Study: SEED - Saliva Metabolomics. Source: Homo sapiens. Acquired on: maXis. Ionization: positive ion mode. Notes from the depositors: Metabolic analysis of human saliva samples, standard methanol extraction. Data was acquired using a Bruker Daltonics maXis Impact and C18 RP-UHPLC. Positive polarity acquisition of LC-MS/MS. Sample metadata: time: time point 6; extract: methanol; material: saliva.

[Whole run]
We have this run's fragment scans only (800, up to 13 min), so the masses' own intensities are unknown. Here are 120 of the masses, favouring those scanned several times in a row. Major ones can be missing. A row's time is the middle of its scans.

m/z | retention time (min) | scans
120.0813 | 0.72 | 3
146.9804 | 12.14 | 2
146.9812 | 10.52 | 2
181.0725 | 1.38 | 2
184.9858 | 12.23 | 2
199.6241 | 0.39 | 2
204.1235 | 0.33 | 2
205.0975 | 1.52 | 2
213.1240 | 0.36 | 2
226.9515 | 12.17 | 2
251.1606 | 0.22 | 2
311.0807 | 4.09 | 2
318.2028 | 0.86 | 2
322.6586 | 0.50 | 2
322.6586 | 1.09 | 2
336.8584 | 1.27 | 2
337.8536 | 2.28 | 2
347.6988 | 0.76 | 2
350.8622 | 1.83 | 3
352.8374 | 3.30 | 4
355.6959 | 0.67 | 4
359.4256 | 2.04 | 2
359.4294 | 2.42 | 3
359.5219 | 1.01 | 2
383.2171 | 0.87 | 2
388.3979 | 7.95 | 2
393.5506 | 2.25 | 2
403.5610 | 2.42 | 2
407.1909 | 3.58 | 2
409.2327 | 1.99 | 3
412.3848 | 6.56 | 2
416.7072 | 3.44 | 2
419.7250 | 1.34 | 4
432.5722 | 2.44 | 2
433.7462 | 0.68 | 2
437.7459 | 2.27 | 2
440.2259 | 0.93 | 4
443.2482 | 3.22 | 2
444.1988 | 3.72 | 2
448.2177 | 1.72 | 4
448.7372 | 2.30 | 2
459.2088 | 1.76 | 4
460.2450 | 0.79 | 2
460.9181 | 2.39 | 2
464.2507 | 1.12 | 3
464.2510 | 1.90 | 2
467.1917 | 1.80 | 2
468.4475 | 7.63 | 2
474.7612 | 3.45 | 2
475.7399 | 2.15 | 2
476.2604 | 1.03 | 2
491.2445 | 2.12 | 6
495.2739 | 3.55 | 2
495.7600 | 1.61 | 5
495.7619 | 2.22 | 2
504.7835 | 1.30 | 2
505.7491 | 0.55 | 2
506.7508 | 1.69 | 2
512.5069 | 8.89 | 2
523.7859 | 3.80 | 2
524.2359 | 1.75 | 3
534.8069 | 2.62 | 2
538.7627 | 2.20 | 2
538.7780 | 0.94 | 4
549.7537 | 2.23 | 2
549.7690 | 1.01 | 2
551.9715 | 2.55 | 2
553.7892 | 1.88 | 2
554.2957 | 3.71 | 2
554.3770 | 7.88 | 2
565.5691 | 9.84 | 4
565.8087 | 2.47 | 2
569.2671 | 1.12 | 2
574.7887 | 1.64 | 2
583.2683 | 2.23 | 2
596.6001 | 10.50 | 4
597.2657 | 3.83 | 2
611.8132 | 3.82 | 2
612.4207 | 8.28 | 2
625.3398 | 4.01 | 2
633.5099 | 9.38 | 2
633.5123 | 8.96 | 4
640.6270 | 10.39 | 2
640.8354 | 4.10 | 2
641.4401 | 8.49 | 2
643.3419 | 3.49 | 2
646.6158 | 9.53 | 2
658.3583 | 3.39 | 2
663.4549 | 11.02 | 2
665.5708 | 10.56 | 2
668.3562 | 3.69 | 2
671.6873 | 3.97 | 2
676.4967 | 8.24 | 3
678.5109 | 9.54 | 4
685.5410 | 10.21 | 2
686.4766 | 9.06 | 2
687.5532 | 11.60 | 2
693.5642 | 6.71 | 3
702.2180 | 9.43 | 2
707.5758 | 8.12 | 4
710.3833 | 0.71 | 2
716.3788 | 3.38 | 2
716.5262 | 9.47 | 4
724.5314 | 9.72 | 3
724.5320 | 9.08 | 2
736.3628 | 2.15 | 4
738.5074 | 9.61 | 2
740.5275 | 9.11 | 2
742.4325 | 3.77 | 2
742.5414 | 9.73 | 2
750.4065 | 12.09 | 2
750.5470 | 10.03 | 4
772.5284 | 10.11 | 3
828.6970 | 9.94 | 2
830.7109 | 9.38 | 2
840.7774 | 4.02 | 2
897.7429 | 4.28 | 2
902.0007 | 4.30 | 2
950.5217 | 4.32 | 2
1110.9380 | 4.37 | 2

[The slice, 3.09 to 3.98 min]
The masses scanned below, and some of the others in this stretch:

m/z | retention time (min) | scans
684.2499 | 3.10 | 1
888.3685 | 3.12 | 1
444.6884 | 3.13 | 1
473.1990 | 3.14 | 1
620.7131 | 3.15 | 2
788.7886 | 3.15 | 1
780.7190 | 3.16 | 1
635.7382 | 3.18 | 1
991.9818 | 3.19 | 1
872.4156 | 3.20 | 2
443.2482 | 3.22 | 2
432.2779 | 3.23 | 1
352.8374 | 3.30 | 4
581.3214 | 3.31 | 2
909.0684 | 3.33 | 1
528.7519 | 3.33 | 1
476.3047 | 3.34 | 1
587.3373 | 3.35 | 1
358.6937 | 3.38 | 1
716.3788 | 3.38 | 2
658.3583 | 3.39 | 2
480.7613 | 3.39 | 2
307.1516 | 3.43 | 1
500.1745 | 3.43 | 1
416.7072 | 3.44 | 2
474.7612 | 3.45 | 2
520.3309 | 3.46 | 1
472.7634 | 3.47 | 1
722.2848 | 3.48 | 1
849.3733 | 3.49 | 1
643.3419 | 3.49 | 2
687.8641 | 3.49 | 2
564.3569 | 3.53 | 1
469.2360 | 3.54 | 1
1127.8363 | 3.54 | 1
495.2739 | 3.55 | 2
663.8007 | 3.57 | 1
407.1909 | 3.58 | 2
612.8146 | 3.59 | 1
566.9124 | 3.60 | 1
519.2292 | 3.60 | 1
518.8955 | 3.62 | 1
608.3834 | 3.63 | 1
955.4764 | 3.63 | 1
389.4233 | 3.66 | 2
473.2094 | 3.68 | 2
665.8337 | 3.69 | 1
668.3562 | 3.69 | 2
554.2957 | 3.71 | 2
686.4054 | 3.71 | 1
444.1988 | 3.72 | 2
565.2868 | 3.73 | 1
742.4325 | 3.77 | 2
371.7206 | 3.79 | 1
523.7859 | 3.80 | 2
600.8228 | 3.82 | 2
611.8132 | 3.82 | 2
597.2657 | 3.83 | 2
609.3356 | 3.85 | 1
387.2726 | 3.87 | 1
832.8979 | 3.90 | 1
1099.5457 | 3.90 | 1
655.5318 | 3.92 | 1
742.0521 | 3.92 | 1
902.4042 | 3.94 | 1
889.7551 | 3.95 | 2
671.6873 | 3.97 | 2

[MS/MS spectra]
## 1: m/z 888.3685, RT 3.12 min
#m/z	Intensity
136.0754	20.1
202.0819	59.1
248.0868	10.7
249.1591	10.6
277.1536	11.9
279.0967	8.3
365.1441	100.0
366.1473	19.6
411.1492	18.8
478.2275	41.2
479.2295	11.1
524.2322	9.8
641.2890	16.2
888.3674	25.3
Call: C39H54N9O15+; most likely C39H53N9O15 as [M+H]+. No structure assigned.
Fragment ions: 888.3674 = C39H54N9O15+ precursor; 136.0754 = C8H10NO+
Chance of each structure for C39H53N9O15 [M+H]+: CC(C)CC(NC(=O)C(Cc1ccc(O)cc1)NC(=O)C(CC(N)=O)NC(=O)C(N)CO)C(=O)NC(Cc1ccc(O)cc1)C(=O)NC(CC(=O)O)C(=O)NC(CC(N)=O)C(=O)O (in silico) 0.15; something else 0.85

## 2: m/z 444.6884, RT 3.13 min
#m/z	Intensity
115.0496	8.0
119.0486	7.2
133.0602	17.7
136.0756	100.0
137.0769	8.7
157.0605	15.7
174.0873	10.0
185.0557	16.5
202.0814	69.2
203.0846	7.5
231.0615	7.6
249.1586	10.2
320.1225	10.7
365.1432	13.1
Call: Fragments with one fitting formula: 115.0496 C4H7N2O2+. No formula scored well. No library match.

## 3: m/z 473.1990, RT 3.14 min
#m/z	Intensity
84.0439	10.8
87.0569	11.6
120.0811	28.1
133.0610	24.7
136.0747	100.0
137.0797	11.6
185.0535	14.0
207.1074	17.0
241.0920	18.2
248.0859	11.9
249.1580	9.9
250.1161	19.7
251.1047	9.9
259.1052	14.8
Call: Fragments with one fitting formula: 87.0569 C3H7N2O+. No formula scored well. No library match.

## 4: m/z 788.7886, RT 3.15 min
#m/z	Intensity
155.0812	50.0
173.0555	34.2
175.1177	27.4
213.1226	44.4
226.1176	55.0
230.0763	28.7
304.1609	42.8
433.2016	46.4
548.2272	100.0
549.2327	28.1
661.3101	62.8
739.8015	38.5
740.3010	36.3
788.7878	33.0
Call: No formula scored well. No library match.

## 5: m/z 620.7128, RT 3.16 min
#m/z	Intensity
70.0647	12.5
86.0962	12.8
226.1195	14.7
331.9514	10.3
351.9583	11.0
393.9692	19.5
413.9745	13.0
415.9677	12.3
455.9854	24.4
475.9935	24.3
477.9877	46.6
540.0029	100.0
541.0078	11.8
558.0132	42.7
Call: Fragments with one fitting formula: 86.0962 C5H12N+, 70.0647 C4H8N+. No formula scored well. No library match.

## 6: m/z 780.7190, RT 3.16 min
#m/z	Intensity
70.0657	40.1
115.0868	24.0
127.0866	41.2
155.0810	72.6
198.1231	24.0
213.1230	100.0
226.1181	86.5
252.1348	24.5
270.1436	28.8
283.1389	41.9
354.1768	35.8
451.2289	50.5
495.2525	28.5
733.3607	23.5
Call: Fragments with one fitting formula: 115.0868 C5H11N2O+, 70.0657 C4H8N+. Possible markers: 70.0657 (proline immonium). No formula scored well. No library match.

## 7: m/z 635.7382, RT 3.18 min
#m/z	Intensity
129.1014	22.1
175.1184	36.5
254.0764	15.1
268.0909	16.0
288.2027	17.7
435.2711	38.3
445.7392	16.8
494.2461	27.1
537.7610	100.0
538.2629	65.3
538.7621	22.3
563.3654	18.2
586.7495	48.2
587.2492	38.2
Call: Losses from the precursor: H3PO4 to 537.7610. No formula scored well. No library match.

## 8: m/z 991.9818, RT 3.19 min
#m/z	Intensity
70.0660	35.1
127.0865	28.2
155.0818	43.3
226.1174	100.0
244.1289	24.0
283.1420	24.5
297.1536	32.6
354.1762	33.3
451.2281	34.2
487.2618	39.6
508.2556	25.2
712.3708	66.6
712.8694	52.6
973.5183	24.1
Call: Fragments with one fitting formula: 70.0660 C4H8N+. Possible markers: 70.0660 (proline immonium). No formula scored well. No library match.

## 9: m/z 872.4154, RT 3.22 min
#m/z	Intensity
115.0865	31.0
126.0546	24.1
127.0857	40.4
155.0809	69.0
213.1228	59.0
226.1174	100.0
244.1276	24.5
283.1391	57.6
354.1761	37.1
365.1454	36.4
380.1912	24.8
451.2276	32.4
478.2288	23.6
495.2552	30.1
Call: Fragments with one fitting formula: 115.0865 C5H11N2O+. No formula scored well. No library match.

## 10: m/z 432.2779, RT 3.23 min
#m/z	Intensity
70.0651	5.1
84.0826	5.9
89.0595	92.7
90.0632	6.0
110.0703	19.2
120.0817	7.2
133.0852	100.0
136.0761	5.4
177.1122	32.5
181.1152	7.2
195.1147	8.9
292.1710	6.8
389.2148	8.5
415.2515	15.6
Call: [M+NH4]+ of C18H38O10, probably Nonaethylene glycol, OCCOCCOCCOCCOCCOCCOCCOCCOCCO.
Fragment ions: 415.2515 = C18H39O10+; 177.1122 = C8H17O4+ from *CCOCCOCCOCCO; 133.0852 = C6H13O3+ from *CCOCCOCCO; 89.0595 = C4H9O2+ from *CCOCCO
Chance of each structure for C18H38O10 [M+NH4]+: Nonaethylene glycol, OCCOCCOCCOCCOCCOCCOCCOCCOCCO 0.85; something else 0.15

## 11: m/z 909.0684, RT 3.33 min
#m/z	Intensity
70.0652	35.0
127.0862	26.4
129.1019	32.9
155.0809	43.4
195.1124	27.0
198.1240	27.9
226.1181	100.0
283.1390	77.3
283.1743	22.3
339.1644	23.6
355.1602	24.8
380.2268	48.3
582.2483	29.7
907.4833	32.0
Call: Fragments with one fitting formula: 70.0652 C4H8N+. Possible markers: 70.0652 (proline immonium). No formula scored well. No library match.

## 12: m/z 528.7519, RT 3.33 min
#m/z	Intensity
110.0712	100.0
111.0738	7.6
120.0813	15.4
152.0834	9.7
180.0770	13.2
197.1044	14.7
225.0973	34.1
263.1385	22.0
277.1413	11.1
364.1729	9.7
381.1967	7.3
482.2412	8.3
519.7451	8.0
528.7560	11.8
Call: No formula scored well. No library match.

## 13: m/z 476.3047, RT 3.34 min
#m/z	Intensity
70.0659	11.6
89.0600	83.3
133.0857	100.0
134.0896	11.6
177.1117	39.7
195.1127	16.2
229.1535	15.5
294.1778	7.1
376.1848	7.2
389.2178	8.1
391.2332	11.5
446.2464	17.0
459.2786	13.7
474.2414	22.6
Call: [M+NH4]+ of C20H42O11, probably decaethylene glycol, OCCOCCOCCOCCOCCOCCOCCOCCOCCOCCO.
Fragment ions: 459.2786 = C20H43O11+; 391.2332 = C19H35O8+; 376.1848 = C13H30NO11+; 177.1117 = C8H17O4+ from *CCOCCOCCOCCO; 133.0857 = C6H13O3+ from *CCOCCOCCO; 89.0600 = C4H9O2+ from *CCOCCO
Chance of each structure for C20H42O11 [M+NH4]+: decaethylene glycol, OCCOCCOCCOCCOCCOCCOCCOCCOCCOCCO 0.81; something else 0.19

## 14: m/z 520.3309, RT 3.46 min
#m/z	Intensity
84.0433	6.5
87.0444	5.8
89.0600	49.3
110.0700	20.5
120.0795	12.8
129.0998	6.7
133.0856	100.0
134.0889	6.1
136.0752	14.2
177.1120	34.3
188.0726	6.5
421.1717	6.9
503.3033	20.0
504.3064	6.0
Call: The ion is C22H50NO12+.
Fragment ions: 503.3033 = C22H47O12+; 188.0726 = C11H10NO2+; 177.1120 = C8H17O4+; 133.0856 = C6H13O3+; 89.0600 = C4H9O2+; 87.0444 = C4H7O2+

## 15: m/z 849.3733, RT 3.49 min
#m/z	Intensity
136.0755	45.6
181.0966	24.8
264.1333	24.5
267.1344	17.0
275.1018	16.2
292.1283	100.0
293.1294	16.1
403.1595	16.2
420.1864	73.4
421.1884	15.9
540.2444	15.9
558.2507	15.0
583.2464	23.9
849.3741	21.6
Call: C41H53N8O12+; most likely C41H52N8O12 as [M+H]+. No structure assigned. Likely class: Polypeptides.
Fragment ions: 849.3741 = C41H53N8O12+ precursor; 136.0755 = C8H10NO+
Chance of each structure for C41H52N8O12 [M+H]+: CC(O)C(NC(=O)C(Cc1ccc(O)cc1)NC(=O)C(CCC(N)=O)NC(=O)C(CCC(N)=O)NC(=O)C(N)Cc1ccc(O)cc1)C(=O)NC(Cc1ccccc1)C(=O)O (in silico) 0.19; something else 0.81

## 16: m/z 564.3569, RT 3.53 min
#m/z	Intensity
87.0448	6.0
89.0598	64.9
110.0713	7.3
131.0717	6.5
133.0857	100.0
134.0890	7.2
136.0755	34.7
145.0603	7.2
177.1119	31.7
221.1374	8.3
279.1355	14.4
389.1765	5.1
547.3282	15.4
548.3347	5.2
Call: The ion is C24H54NO13+. Likely class: Organooxygen compounds.
Fragment ions: 548.3347 = C23H50NO13+; 221.1374 = C10H21O5+; 177.1119 = C8H17O4+; 133.0857 = C6H13O3+; 131.0717 = C6H11O3+; 89.0598 = C4H9O2+; 87.0448 = C4H7O2+

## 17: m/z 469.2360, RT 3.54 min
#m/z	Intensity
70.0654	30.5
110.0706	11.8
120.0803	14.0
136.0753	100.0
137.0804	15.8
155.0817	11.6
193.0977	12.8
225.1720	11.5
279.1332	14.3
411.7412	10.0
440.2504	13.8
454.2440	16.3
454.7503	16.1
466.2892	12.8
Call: Fragments with one fitting formula: 70.0654 C4H8N+. Possible markers: 70.0654 (proline immonium). No formula scored well. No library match.

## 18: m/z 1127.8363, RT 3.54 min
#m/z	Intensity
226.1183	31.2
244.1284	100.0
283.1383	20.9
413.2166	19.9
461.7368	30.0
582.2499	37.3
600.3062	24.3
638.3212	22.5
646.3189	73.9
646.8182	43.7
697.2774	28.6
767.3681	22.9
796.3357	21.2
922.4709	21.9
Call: No formula scored well. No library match.

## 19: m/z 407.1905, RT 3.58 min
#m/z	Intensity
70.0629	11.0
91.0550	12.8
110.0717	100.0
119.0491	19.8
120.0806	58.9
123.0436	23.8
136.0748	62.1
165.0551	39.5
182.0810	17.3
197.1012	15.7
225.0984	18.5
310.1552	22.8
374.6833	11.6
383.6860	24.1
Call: Fragments with one fitting formula: 91.0550 C7H7+. No formula scored well. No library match.

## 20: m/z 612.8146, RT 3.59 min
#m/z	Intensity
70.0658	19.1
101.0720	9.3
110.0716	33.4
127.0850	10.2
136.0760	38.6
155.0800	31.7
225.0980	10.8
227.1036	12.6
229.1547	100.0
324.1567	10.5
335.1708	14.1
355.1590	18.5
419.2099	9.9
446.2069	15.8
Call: Fragments with one fitting formula: 101.0720 C4H9N2O+, 70.0658 C4H8N+. Possible markers: 70.0658 (proline immonium). No formula scored well. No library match.

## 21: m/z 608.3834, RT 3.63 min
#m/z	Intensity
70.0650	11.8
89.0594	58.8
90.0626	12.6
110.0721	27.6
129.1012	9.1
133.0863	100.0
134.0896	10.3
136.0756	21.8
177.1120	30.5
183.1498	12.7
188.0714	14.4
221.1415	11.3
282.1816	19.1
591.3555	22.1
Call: The ion is C26H58NO14+.
Fragment ions: 591.3555 = C26H55O14+; 188.0714 = C11H10NO2+; 177.1120 = C8H17O4+; 133.0863 = C6H13O3+; 89.0594 = C4H9O2+

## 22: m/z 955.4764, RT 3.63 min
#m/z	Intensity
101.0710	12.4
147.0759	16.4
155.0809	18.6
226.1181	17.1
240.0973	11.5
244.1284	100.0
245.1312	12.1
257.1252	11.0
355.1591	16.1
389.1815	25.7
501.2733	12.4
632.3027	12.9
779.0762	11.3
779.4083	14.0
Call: Fragments with one fitting formula: 147.0759 C5H11N2O3+, 101.0710 C4H9N2O+. No formula scored well. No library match.

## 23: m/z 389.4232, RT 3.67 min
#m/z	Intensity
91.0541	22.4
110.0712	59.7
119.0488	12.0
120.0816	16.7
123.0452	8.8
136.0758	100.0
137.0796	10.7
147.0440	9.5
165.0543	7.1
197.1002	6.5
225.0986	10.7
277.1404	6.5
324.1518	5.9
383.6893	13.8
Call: Fragments with one fitting formula: 120.0816 C8H10N+. Possible markers: 120.0816 (phenylalanine immonium). No formula scored well. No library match.

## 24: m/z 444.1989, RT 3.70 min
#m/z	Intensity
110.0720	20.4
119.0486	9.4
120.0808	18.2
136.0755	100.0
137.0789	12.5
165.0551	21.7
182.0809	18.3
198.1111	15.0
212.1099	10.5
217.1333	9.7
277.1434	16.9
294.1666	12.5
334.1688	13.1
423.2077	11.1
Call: Tentative formulas, best first: C19H30N3O9+ 0.15. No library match.

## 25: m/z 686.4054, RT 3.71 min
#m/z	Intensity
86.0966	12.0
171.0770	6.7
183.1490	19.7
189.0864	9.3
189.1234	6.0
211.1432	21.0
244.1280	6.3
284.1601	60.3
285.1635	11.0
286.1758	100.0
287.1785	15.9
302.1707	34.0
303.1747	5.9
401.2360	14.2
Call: C31H56N7O10+; most likely C31H55N7O10 as [M+H]+. No structure assigned.
Fragment ions: 189.1234 = C8H17N2O3+; 183.1490 = C10H19N2O+; 171.0770 = C7H11N2O3+; 86.0966 = C5H12N+

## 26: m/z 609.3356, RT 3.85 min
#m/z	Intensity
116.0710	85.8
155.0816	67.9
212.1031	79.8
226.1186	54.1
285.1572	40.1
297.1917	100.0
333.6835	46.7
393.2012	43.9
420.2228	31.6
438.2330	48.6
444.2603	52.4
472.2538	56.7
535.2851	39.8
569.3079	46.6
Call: Fragments with one fitting formula: 116.0710 C5H10NO2+. No formula scored well. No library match.

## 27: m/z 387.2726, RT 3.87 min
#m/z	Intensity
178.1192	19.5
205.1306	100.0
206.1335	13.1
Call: The ion is C20H36N4NaO2+.
Fragment ions: 205.1306 = C10H18N2NaO+

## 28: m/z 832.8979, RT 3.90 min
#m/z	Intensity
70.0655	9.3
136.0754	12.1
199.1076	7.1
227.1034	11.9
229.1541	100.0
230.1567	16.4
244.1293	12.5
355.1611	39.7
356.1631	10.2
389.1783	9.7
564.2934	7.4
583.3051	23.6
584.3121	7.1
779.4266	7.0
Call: Fragments with one fitting formula: 70.0655 C4H8N+. No formula scored well. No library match.

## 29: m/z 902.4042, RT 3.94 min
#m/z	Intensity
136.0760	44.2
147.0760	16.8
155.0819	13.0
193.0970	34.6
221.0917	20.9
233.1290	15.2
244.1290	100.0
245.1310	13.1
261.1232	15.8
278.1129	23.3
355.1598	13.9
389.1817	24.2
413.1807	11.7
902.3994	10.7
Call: Ion formula probably C44H56N9O12+.
Fragment ions: 902.3994 = C44H56N9O12+ precursor; 155.0819 = C7H11N2O2+; 136.0760 = C8H10NO+

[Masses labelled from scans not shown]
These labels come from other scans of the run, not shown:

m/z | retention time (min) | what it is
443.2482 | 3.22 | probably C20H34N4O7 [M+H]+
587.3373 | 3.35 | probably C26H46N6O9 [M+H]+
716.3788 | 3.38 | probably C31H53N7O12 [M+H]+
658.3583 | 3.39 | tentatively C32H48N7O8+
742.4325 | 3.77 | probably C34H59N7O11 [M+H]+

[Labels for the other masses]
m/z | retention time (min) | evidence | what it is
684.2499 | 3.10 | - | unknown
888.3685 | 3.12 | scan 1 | probably C39H53N9O15 [M+H]+
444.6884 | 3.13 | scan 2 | unknown
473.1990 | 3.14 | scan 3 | unknown
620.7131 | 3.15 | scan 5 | unknown
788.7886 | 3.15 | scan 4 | unknown
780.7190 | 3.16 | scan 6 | unknown
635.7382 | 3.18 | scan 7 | unknown
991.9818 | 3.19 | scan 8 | unknown
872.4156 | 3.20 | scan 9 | unknown
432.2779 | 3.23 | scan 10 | likely Nonaethylene glycol, C18H38O10 [M+NH4]+, usually a lab contaminant
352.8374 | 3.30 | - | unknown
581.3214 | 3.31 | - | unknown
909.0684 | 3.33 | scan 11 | unknown
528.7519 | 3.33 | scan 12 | unknown
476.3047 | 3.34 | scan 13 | likely decaethylene glycol, C20H42O11 [M+NH4]+, usually a lab contaminant
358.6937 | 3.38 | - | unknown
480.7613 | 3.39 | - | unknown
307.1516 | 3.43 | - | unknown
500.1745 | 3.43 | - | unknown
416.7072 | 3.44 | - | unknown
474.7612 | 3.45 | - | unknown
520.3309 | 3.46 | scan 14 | C22H50NO12+, in a PEG-type series, so probably a contaminant
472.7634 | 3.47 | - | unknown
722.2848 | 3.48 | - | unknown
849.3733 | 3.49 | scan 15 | probably C41H52N8O12 [M+H]+
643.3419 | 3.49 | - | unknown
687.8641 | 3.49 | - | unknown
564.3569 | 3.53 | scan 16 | C24H54NO13+, in a PEG-type series, so probably a contaminant
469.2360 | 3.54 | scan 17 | unknown
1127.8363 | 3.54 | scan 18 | unknown
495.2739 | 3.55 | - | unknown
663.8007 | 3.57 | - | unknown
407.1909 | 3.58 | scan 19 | unknown
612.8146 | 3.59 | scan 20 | unknown
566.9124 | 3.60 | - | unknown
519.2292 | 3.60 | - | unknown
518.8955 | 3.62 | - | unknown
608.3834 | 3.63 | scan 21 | C26H58NO14+, in a PEG-type series, so probably a contaminant
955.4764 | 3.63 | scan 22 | unknown
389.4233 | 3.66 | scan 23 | unknown
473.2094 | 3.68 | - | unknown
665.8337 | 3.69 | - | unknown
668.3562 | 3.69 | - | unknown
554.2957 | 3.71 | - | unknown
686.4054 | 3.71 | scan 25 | probably C31H55N7O10 [M+H]+
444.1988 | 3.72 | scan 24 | unknown
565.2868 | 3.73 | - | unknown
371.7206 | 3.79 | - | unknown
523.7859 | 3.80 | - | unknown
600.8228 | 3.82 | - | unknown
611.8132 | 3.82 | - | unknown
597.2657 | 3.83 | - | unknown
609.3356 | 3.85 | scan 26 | unknown
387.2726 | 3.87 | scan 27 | C20H36N4NaO2+
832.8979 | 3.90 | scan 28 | unknown
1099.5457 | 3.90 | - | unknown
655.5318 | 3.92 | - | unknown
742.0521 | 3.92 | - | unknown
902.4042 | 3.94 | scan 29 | tentatively C44H56N9O12+
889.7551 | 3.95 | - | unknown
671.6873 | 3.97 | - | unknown